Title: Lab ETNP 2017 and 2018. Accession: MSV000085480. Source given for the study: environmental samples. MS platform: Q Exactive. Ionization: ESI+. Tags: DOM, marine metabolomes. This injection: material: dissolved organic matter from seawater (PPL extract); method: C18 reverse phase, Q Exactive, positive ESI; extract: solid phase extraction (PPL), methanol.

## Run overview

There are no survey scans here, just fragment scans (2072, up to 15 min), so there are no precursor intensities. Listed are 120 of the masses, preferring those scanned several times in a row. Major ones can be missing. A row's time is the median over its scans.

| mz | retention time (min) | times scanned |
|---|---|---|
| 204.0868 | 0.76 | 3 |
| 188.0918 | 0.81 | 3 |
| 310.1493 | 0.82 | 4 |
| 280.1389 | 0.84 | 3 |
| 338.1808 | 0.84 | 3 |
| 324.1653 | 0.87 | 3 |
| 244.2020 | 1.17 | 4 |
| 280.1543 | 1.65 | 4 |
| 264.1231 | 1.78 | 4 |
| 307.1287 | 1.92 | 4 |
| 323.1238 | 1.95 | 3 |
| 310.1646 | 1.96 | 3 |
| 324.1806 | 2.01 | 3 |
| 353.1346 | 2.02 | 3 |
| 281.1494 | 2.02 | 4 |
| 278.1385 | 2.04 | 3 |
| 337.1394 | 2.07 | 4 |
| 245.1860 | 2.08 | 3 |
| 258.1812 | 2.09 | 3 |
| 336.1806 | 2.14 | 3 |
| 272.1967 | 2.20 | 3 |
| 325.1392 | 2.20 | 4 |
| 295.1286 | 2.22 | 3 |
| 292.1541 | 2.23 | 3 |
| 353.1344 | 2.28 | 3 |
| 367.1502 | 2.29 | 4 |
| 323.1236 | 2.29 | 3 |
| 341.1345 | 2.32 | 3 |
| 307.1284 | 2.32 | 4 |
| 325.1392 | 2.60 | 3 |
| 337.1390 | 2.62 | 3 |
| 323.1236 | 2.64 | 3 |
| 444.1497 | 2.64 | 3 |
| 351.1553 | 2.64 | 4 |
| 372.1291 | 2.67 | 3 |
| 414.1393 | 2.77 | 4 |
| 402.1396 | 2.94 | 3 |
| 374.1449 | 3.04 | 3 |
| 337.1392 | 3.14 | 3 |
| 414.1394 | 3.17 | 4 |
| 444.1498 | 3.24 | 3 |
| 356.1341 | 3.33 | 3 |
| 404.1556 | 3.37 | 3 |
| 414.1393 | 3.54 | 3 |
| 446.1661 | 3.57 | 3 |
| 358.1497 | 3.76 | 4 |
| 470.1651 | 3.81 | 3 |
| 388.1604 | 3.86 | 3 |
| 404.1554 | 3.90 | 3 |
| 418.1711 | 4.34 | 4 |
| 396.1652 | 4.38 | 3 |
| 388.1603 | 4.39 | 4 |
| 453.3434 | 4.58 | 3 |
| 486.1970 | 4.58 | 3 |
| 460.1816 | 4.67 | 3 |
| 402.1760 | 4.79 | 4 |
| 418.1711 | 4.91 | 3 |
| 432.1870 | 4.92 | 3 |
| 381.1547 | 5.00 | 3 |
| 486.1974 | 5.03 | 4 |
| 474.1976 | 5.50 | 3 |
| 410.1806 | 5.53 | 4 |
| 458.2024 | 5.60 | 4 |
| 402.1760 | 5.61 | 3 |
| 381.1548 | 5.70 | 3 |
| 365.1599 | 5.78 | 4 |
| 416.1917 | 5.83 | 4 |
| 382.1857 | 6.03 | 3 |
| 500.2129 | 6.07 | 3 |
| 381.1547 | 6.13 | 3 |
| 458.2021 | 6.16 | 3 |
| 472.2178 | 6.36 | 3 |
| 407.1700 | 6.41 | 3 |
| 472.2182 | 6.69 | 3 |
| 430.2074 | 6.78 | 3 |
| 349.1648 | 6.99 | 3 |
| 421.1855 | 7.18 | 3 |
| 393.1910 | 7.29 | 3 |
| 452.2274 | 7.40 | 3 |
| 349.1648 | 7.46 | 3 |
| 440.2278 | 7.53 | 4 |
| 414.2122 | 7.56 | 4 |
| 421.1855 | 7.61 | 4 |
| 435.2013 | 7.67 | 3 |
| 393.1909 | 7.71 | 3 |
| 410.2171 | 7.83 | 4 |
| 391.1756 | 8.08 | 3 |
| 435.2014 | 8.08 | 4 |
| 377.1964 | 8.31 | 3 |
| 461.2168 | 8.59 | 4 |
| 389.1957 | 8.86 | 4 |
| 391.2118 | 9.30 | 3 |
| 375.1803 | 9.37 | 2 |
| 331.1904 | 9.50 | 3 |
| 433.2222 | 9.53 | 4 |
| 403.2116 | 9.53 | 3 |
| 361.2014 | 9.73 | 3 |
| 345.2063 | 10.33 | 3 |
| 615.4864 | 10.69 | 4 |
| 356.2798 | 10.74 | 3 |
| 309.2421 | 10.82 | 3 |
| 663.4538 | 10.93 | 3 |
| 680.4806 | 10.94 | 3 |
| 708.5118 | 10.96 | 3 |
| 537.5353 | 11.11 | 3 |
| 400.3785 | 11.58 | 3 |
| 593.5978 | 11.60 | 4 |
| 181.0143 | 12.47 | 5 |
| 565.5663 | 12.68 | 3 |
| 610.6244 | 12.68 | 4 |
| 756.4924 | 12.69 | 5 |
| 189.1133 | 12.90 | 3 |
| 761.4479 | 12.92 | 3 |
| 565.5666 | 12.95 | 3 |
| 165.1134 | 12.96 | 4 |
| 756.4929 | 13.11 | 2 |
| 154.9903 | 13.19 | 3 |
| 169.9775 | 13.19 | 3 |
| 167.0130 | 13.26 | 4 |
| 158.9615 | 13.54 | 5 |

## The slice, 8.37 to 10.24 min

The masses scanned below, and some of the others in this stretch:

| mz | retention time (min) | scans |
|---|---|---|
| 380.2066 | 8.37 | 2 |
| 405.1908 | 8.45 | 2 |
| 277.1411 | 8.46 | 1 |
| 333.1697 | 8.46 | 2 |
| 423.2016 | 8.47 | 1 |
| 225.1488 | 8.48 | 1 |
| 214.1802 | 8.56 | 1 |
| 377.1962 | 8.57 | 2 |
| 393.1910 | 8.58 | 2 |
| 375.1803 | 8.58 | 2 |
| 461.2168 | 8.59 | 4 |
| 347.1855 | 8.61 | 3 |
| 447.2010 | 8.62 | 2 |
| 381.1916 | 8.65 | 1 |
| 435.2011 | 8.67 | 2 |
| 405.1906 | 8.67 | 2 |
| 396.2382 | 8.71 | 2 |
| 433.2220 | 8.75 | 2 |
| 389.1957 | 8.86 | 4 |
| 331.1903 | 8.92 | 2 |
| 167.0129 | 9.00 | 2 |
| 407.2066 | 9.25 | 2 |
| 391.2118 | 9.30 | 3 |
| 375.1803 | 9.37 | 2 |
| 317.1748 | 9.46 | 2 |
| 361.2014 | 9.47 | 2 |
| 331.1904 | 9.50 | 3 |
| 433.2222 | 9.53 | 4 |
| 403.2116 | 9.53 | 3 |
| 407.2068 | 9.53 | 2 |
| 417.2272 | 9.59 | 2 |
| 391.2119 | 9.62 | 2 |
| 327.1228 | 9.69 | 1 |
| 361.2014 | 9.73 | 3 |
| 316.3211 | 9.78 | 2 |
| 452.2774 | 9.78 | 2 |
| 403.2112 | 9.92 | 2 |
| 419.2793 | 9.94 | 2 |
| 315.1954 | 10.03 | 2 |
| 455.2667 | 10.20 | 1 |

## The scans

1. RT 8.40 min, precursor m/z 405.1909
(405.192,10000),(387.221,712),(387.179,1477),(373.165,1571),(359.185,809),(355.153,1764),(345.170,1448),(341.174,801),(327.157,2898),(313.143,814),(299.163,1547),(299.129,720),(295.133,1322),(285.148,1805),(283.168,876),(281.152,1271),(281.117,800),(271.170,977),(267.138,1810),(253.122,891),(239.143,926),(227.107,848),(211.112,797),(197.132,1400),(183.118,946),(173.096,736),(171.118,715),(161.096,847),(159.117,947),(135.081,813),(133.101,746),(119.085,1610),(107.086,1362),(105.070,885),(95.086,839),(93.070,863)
The ion is C22H29O7+. Confidence 1.00.
Peak assignments: 93.070 = C7H9+; 95.086 = C7H11+; 105.070 = C8H9+; 107.086 = C8H11+; 119.085 = C9H11+; 133.101 = C10H13+; 135.081 = C9H11O+; 159.117 = C12H15+; 161.096 = C11H13O+; 171.118 = C13H15+; 173.096 = C12H13O+; 183.118 = C14H15+; 197.132 = C15H17+; 211.112 = C15H15O+ loss of C7H14O6; 227.107 = C15H15O2+ loss of C7H14O5; 239.143 = C17H19O+ loss of C5H10O6; 253.122 = C17H17O2+ loss of C5H12O5; 267.138 = C18H19O2+ loss of C4H10O5; 271.170 = C18H23O2+ loss of C4H6O5; 283.168 = C19H23O2+ loss of C3H6O5; 285.148 = C18H21O3+ loss of C4H8O4; 295.133 = C19H19O3+; 299.129 = C18H19O4+ loss of C4H10O3; 299.163 = C19H23O3+ loss of C3H6O4; 313.143 = C19H21O4+ loss of C3H8O3; 341.174 = C21H25O4+ loss of CH2O2 + H2O; 345.170 = C20H25O5+ loss of C2H4O2; 355.153 = C21H23O5+; 359.185 = C21H27O5+ loss of CH2O2; 373.165 = C21H25O6+ loss of CH4O; 387.179 = C22H27O6+ loss of H2O; 405.192 = C22H29O7+ (precursor)

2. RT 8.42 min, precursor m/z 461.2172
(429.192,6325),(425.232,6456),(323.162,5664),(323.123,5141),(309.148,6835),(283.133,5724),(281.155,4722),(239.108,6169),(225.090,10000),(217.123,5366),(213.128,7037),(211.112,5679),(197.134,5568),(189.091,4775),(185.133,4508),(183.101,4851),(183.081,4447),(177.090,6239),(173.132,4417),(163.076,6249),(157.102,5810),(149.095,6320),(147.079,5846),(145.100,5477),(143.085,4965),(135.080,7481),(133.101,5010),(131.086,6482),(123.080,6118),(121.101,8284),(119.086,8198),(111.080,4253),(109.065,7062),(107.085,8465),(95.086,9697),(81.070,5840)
Tentative composition C25H33O8+. Confidence 0.89.
Peak assignments: 81.070 = C6H9+; 95.086 = C7H11+; 107.085 = C8H11+; 109.065 = C7H9O+; 111.080 = C7H11O+; 119.086 = C9H11+; 121.101 = C9H13+; 123.080 = C8H11O+; 131.086 = C10H11+; 133.101 = C10H13+; 135.080 = C9H11O+; 143.085 = C11H11+; 145.100 = C11H13+; 149.095 = C10H13O+; 157.102 = C12H13+; 163.076 = C10H11O2+; 173.132 = C13H17+; 177.090 = C11H13O2+; 183.081 = C13H11O+; 183.101 = C10H15O3+; 185.133 = C14H17+; 189.091 = C12H13O2+; 211.112 = C15H15O+; 213.128 = C15H17O+; 217.123 = C14H17O2+; 225.090 = C15H13O2+; 239.108 = C16H15O2+; 281.155 = C19H21O2+ loss of C6H12O6; 283.133 = C18H19O3+ loss of C7H14O5; 309.148 = C20H21O3+ loss of C5H12O5; 429.192 = C24H29O7+ loss of CH4O

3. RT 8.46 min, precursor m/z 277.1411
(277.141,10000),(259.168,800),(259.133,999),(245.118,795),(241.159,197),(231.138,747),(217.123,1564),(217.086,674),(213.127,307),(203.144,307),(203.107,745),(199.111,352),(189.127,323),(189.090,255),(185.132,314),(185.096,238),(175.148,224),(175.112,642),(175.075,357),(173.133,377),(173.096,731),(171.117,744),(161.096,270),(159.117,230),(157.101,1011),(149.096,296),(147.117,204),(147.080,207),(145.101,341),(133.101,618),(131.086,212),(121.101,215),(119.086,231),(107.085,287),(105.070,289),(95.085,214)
Likely formula C14H22O4 ([M+Na]+, ion C14H22NaO4+). Another ion of the same compound would help confirm this. Confidence 0.83.
Peak assignments: 95.085 = C7H11+ loss of C7H11NaO4; 105.070 = C8H9+ loss of C6H13NaO4; 107.085 = C8H11+ loss of C6H11NaO4; 119.086 = C9H11+ loss of C5H11NaO4; 121.101 = C9H13+ loss of C5H9NaO4; 131.086 = C10H11+; 133.101 = C10H13+ loss of C4H9NaO4; 145.101 = C11H13+; 147.080 = C10H11O+; 147.117 = C11H15+ loss of C3H7NaO4; 149.096 = C10H13O+ loss of C4H9NaO3; 157.101 = C12H13+; 159.117 = C12H15+; 161.096 = C11H13O+; 171.117 = C13H15+; 173.096 = C12H13O+; 173.133 = C13H17+; 175.075 = C11H11O2+; 175.112 = C12H15O+; 175.148 = C13H19+ loss of CH3NaO4; 185.096 = C13H13O+; 185.132 = C14H17+; 189.090 = C12H13O2+; 189.127 = C13H17O+; 199.111 = C14H15O+; 203.107 = C13H15O2+; 203.144 = C14H19O+; 217.123 = C14H17O2+; 277.141 = C14H22NaO4+ (precursor)

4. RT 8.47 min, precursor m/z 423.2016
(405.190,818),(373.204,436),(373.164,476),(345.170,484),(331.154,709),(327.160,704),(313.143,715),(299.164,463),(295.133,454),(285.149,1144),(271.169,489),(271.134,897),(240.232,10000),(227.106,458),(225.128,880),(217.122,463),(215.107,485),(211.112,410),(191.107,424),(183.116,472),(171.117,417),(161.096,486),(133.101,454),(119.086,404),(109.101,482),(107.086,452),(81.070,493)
Likely formula C22H30O8 ([M+H]+, ion C22H31O8+). Much of the strong signal is not assigned to this ion.

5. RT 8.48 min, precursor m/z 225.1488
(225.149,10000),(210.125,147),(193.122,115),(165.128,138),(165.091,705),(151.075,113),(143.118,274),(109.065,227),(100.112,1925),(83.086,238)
Likely formula C13H20O3 ([M+H]+, ion C13H21O3+).

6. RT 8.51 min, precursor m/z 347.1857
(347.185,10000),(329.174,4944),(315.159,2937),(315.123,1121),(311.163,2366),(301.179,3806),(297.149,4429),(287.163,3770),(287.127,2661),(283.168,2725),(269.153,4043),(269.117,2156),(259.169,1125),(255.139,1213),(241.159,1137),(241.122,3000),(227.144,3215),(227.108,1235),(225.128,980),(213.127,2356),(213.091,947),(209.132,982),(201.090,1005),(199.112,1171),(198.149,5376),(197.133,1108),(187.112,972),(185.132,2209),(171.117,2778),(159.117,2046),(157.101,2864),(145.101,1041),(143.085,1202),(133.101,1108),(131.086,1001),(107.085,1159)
The ion is C20H27O5+. Confidence 0.99.
Peak assignments: 107.085 = C8H11+; 131.086 = C10H11+; 133.101 = C10H13+; 143.085 = C11H11+; 145.101 = C11H13+; 157.101 = C12H13+ loss of C8H14O5; 159.117 = C12H15+ loss of C8H12O5; 171.117 = C13H15+ loss of C7H12O5; 185.132 = C14H17+ loss of C6H10O5; 187.112 = C13H15O+ loss of C7H12O4; 197.133 = C15H17+ loss of C5H10O5; 199.112 = C14H15O+ loss of C6H12O4; 201.090 = C13H13O2+ loss of C7H14O3; 209.132 = C16H17+ loss of C4H10O5; 213.091 = C14H13O2+ loss of C6H14O3; 213.127 = C15H17O+ loss of C5H10O4; 225.128 = C16H17O+ loss of C4H10O4; 227.108 = C15H15O2+ loss of C5H12O3; 227.144 = C16H19O+ loss of C4H8O4; 241.122 = C16H17O2+ loss of C4H10O3; 241.159 = C17H21O+ loss of C3H6O4; 255.139 = C17H19O2+ loss of C3H8O3; 259.169 = C17H23O2+ loss of C3H4O3; 269.117 = C17H17O3+; 269.153 = C18H21O2+ loss of C2H6O3; 283.168 = C19H23O2+ loss of CH2O2 + H2O; 287.127 = C17H19O4+ loss of C3H8O; 287.163 = C18H23O3+ loss of C2H4O2; 297.149 = C19H21O3+; 301.179 = C19H25O3+ loss of CH2O2; 311.163 = C20H23O3+ loss of 2 H2O; 315.159 = C19H23O4+ loss of CH4O; 329.174 = C20H25O4+ loss of H2O; 347.185 = C20H27O5+ (precursor)
Possible structures for C20H26O5 [M+H]+ (probability): gibberellin A4 methyl ester, C=C1CC23CC1CCC2C12CCC(O)C(C)(C(=O)O1)C2C3C(=O)OC (7%); gibberellin A20 methyl ester, C=C1CC23CC1(O)CCC2C12CCCC(C)(C(=O)O1)C2C3C(=O)OC (3%); none of these (90%)

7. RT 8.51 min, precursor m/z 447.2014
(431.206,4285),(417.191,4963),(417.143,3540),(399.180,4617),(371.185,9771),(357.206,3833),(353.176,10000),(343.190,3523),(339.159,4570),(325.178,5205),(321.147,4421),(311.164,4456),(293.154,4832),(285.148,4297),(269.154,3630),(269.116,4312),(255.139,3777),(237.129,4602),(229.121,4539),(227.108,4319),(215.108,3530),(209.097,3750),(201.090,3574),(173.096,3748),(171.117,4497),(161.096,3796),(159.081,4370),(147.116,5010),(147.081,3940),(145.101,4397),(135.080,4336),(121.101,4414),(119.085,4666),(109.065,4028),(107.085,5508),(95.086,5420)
Likely formula C24H30O8 ([M+H]+, ion C24H31O8+). Confidence 0.72.
Peak assignments: 95.086 = C7H11+; 107.085 = C8H11+; 109.065 = C7H9O+; 119.085 = C9H11+; 121.101 = C9H13+; 135.080 = C9H11O+; 145.101 = C11H13+; 147.081 = C10H11O+; 147.116 = C11H15+; 159.081 = C11H11O+; 161.096 = C11H13O+; 171.117 = C13H15+; 173.096 = C12H13O+; 201.090 = C13H13O2+; 215.108 = C14H15O2+; 255.139 = C17H19O2+ loss of C7H12O6; 269.116 = C17H17O3+ loss of C7H14O5; 269.154 = C18H21O2+ loss of C6H10O6; 285.148 = C18H21O3+ loss of C6H10O5; 293.154 = C20H21O2+ loss of C4H10O6; 311.164 = C20H23O3+ loss of C4H8O5; 325.178 = C21H25O3+ loss of C3H6O5; 339.159 = C21H23O4+ loss of C3H8O4; 343.190 = C21H27O4+ loss of C3H4O4; 353.176 = C22H25O4+ loss of C2H6O4; 357.206 = C22H29O4+ loss of C2H2O4; 371.185 = C22H27O5+ loss of C2H4O3; 399.180 = C23H27O6+ loss of CH4O2; 417.191 = C23H29O7+ loss of CH2O

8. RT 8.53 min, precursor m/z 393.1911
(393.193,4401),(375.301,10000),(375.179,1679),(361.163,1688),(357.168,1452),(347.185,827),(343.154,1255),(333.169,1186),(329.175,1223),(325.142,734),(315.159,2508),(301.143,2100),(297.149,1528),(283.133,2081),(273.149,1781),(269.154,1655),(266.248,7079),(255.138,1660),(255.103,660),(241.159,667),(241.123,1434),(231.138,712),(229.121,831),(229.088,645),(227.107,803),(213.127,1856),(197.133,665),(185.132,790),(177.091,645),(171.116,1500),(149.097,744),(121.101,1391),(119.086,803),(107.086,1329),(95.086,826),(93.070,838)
Tentative composition C21H29O7+. Confidence 0.52.
Peak assignments: 93.070 = C7H9+; 95.086 = C7H11+; 107.086 = C8H11+; 119.086 = C9H11+; 121.101 = C9H13+; 149.097 = C10H13O+; 171.116 = C13H15+; 177.091 = C11H13O2+; 185.132 = C14H17+; 197.133 = C15H17+ loss of C6H12O7; 213.127 = C15H17O+ loss of C6H12O6; 227.107 = C15H15O2+ loss of C6H14O5; 229.121 = C15H17O2+ loss of C6H12O5; 231.138 = C15H19O2+ loss of C6H10O5; 241.123 = C16H17O2+ loss of C5H12O5; 241.159 = C17H21O+ loss of C4H8O6; 255.138 = C17H19O2+ loss of C4H10O5; 269.154 = C18H21O2+ loss of C3H8O5; 273.149 = C17H21O3+ loss of C4H8O4; 283.133 = C18H19O3+; 297.149 = C19H21O3+; 301.143 = C18H21O4+ loss of C3H8O3; 315.159 = C19H23O4+ loss of C2H6O3; 325.142 = C20H21O4+; 329.175 = C20H25O4+ loss of CH2O2 + H2O; 333.169 = C19H25O5+ loss of C2H4O2; 343.154 = C20H23O5+; 347.185 = C20H27O5+ loss of CH2O2; 357.168 = C21H25O5+ loss of 2 H2O; 361.163 = C20H25O6+ loss of CH4O; 375.179 = C21H27O6+ loss of H2O; 393.193 = C21H29O7+ (precursor)

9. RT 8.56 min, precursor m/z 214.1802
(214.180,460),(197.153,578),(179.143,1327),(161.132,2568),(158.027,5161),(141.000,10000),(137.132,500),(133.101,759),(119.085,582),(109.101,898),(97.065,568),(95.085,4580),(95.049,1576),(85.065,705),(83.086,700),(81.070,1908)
The ion is C12H24NO2+. Much of the strong signal is not assigned to this ion.

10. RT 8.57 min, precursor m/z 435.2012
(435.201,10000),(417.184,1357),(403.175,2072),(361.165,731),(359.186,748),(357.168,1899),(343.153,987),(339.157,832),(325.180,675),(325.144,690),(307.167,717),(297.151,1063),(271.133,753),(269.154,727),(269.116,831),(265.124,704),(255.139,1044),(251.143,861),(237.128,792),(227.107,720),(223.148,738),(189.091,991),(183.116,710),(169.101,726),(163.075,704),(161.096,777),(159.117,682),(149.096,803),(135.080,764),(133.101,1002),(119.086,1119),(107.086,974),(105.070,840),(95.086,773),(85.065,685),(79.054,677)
Tentative composition C23H31O8+. Confidence 0.69.
Peak assignments: 79.054 = C6H7+; 85.065 = C5H9O+; 95.086 = C7H11+; 105.070 = C8H9+; 107.086 = C8H11+; 119.086 = C9H11+; 133.101 = C10H13+; 135.080 = C9H11O+; 149.096 = C10H13O+; 159.117 = C12H15+; 161.096 = C11H13O+; 163.075 = C10H11O2+; 169.101 = C13H13+; 183.116 = C14H15+; 189.091 = C12H13O2+; 223.148 = C17H19+; 227.107 = C15H15O2+; 237.128 = C17H17O+ loss of C6H14O7; 251.143 = C18H19O+ loss of C5H12O7; 255.139 = C17H19O2+ loss of C6H12O6; 269.116 = C17H17O3+ loss of C6H14O5; 269.154 = C18H21O2+ loss of C5H10O6; 271.133 = C17H19O3+ loss of C6H12O5; 325.144 = C20H21O4+; 325.180 = C21H25O3+ loss of C2H6O5; 343.153 = C20H23O5+ loss of C3H8O3; 357.168 = C21H25O5+ loss of C2H6O3; 359.186 = C21H27O5+ loss of C2H4O3; 361.165 = C20H25O6+ loss of C3H6O2; 403.175 = C22H27O7+ loss of CH4O; 435.201 = C23H31O8+ (precursor)

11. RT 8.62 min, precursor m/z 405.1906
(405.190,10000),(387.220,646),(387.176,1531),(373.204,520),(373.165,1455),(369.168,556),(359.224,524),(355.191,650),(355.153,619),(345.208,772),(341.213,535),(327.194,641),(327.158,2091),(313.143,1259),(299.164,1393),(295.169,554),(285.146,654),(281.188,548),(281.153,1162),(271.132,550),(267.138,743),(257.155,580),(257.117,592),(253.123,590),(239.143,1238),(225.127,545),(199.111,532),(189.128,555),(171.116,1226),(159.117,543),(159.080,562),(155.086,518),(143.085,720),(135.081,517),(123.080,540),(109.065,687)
Likely formula C22H28O7 ([M+H]+, ion C22H29O7+). Confidence 0.83.
Peak assignments: 109.065 = C7H9O+; 123.080 = C8H11O+; 135.081 = C9H11O+; 143.085 = C11H11+; 155.086 = C12H11+; 159.080 = C11H11O+; 159.117 = C12H15+; 171.116 = C13H15+; 199.111 = C14H15O+; 225.127 = C16H17O+ loss of C6H12O6; 239.143 = C17H19O+ loss of C5H10O6; 253.123 = C17H17O2+ loss of C5H12O5; 257.117 = C16H17O3+ loss of C6H12O4; 267.138 = C18H19O2+ loss of C4H10O5; 271.132 = C17H19O3+ loss of C5H10O4; 281.153 = C19H21O2+ loss of C3H8O5; 295.169 = C20H23O2+ loss of C2H6O5; 299.164 = C19H23O3+ loss of C3H6O4; 313.143 = C19H21O4+ loss of C3H8O3; 327.158 = C20H23O4+ loss of C2H6O3; 327.194 = C21H27O3+ loss of CH2O4; 355.153 = C21H23O5+; 373.165 = C21H25O6+ loss of CH4O; 405.190 = C22H29O7+ (precursor)

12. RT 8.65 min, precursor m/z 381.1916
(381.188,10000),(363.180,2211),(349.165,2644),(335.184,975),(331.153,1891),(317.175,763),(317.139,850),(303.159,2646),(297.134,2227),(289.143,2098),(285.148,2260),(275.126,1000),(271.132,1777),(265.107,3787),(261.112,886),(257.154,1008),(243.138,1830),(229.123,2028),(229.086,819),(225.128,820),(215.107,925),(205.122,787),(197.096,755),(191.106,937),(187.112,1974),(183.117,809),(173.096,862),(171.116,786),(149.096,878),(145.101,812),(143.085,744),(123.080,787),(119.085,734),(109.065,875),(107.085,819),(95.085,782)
Likely formula C20H28O7 ([M+H]+, ion C20H29O7+). A better scan would help confirm this. Confidence 0.83.
Peak assignments: 95.085 = C7H11+; 107.085 = C8H11+; 109.065 = C7H9O+; 119.085 = C9H11+; 123.080 = C8H11O+; 143.085 = C11H11+; 145.101 = C11H13+; 149.096 = C10H13O+; 171.116 = C13H15+; 173.096 = C12H13O+; 183.117 = C14H15+ loss of C6H14O7; 187.112 = C13H15O+ loss of C7H14O6; 191.106 = C12H15O2+ loss of C8H14O5; 197.096 = C14H13O+; 205.122 = C13H17O2+ loss of C7H12O5; 215.107 = C14H15O2+ loss of C6H14O5; 229.123 = C15H17O2+ loss of C5H12O5; 243.138 = C16H19O2+ loss of C4H10O5; 257.154 = C17H21O2+ loss of C3H8O5; 261.112 = C15H17O4+ loss of C5H12O3; 265.107 = C14H17O5+ loss of C6H12O2; 271.132 = C17H19O3+; 285.148 = C18H21O3+; 289.143 = C17H21O4+ loss of C3H8O3; 297.134 = C15H21O6+ loss of C5H8O; 303.159 = C18H23O4+ loss of C2H6O3; 317.139 = C18H21O5+; 317.175 = C19H25O4+ loss of CH2O2 + H2O; 331.153 = C19H23O5+; 335.184 = C19H27O5+ loss of CH2O2; 349.165 = C19H25O6+ loss of CH4O; 363.180 = C20H27O6+ loss of H2O; 381.188 = C20H29O7+ (precursor)

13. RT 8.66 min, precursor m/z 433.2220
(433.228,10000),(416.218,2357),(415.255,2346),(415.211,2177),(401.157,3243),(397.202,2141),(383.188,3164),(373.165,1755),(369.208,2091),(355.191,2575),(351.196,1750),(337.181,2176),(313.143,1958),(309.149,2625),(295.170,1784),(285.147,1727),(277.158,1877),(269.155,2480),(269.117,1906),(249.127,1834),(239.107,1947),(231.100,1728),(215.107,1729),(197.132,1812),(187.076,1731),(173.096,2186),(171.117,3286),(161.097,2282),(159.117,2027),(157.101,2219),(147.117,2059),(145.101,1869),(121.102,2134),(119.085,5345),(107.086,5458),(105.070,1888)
Likely formula C24H32O7 ([M+H]+, ion C24H33O7+). Confidence 0.83.
Peak assignments: 105.070 = C8H9+; 107.086 = C8H11+; 119.085 = C9H11+; 121.102 = C9H13+; 145.101 = C11H13+; 147.117 = C11H15+; 157.101 = C12H13+; 159.117 = C12H15+; 161.097 = C11H13O+; 171.117 = C13H15+; 173.096 = C12H13O+; 187.076 = C12H11O2+; 197.132 = C15H17+; 215.107 = C14H15O2+; 239.107 = C16H15O2+ loss of C8H18O5; 269.117 = C17H17O3+ loss of C7H16O4; 285.147 = C18H21O3+ loss of C6H12O4; 295.170 = C20H23O2+ loss of C4H10O5; 313.143 = C19H21O4+ loss of C5H12O3; 337.181 = C22H25O3+; 351.196 = C23H27O3+; 355.191 = C22H27O4+ loss of C2H6O3; 369.208 = C23H29O4+ loss of CH2O2 + H2O; 373.165 = C21H25O6+ loss of C3H8O; 397.202 = C24H29O5+ loss of 2 H2O; 415.211 = C24H31O6+ loss of H2O; 416.218 = C24H32O6+•
Possible structures for C24H32O7 [M+H]+ (probability): Chrolactomycin, C=C1C(=O)C2(OC)C(=O)OC34CC(C)C(C(=O)O)=CC3CCCC(C)CC(C)C1OC24 (42%); Atranone T, CC1=CCC2=C(C(C)C)C(O)C(=O)OC2(C)CCC(C)=C2OC(=O)C3C2C1OC3(C)O (16%); Atranone F, CC(=O)OC1C(C)=CCC2C(C(C)C)=CC(=O)OC2(C)CCC(C)=C2OC(=O)CC21O (6%); none of these (36%)

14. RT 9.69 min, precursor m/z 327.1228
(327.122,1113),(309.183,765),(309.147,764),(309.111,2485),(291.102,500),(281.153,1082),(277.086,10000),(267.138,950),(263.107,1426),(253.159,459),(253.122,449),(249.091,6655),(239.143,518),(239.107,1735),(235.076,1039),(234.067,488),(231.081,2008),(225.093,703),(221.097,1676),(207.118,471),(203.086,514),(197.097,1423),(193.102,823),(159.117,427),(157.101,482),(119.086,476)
The ion is C19H19O5+. Confidence 1.00.
Peak assignments: 119.086 = C9H11+; 157.101 = C12H13+ loss of C7H6O5; 159.117 = C12H15+ loss of C7H4O5; 193.102 = C15H13+ loss of C4H6O5; 197.097 = C14H13O+ loss of C5H6O4; 203.086 = C16H11+ loss of C3H8O5; 207.118 = C16H15+ loss of C3H4O5; 221.097 = C16H13O+ loss of C3H6O4; 231.081 = C17H11O+; 235.076 = C16H11O2+ loss of C3H8O3; 239.107 = C16H15O2+ loss of C3H4O3; 239.143 = C17H19O+ loss of C2O4; 249.091 = C17H13O2+ loss of C2H6O3; 253.122 = C17H17O2+ loss of C2H2O3; 263.107 = C18H15O2+ loss of CH2O2 + H2O; 277.086 = C18H13O3+; 291.102 = C19H15O3+ loss of 2 H2O; 309.111 = C19H17O4+ loss of H2O; 327.122 = C19H19O5+ (precursor)

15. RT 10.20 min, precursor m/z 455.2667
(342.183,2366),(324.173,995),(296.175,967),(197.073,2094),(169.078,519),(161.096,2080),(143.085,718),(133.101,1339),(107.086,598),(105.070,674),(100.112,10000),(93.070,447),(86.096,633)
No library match. No confident formula. Low-mass fragments fit 143.085 C11H11+, 133.101 C10H13+, 107.086 C8H11+, 105.070 C8H9+, 100.112 C6H14N+, 86.096 C5H12N+.

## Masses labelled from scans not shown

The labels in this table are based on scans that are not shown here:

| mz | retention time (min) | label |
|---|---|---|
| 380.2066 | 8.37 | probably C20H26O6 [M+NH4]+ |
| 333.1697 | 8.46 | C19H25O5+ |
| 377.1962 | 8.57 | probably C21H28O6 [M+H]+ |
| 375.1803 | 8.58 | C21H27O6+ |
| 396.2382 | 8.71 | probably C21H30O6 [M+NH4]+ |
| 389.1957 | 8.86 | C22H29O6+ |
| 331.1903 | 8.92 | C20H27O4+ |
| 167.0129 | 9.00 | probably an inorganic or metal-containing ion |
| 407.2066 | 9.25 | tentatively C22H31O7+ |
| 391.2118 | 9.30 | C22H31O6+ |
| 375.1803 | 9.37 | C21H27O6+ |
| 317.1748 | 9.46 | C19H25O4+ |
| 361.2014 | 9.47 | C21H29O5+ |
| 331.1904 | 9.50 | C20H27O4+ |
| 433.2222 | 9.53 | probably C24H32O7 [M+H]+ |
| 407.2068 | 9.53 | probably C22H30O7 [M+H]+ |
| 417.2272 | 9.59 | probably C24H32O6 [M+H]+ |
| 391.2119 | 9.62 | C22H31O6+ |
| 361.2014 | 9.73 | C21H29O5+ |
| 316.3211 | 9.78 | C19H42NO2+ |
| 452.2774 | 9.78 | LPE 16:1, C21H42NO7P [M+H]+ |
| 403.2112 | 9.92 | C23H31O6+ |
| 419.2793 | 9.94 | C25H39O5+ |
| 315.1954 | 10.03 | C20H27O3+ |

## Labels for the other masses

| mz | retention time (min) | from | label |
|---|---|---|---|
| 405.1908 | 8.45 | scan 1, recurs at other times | C22H29O7+ (perhaps background, or a peak's tail) |
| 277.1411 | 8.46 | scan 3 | probably C14H22O4 [M+Na]+ |
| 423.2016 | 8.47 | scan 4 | probably C22H30O8 [M+H]+ (the spectrum may be mixed) |
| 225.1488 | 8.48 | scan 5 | probably C13H20O3 [M+H]+ |
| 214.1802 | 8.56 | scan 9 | probably C12H24NO2+ (the spectrum may be mixed) |
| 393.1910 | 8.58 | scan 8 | tentatively C21H29O7+ |
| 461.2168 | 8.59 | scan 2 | tentatively C25H33O8+ |
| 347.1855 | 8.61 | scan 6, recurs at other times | C20H27O5+ (perhaps background, or a peak's tail) |
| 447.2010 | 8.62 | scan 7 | probably C24H30O8 [M+H]+ |
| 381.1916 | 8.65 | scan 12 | probably C20H28O7 [M+H]+ |
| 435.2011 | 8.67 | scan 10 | tentatively C23H31O8+ |
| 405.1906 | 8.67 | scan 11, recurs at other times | probably C22H28O7 [M+H]+ (perhaps background, or a peak's tail) |
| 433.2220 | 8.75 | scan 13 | probably C24H32O7 [M+H]+ |
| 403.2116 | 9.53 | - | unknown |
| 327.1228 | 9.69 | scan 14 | C19H19O5+ |
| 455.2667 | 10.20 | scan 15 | unknown |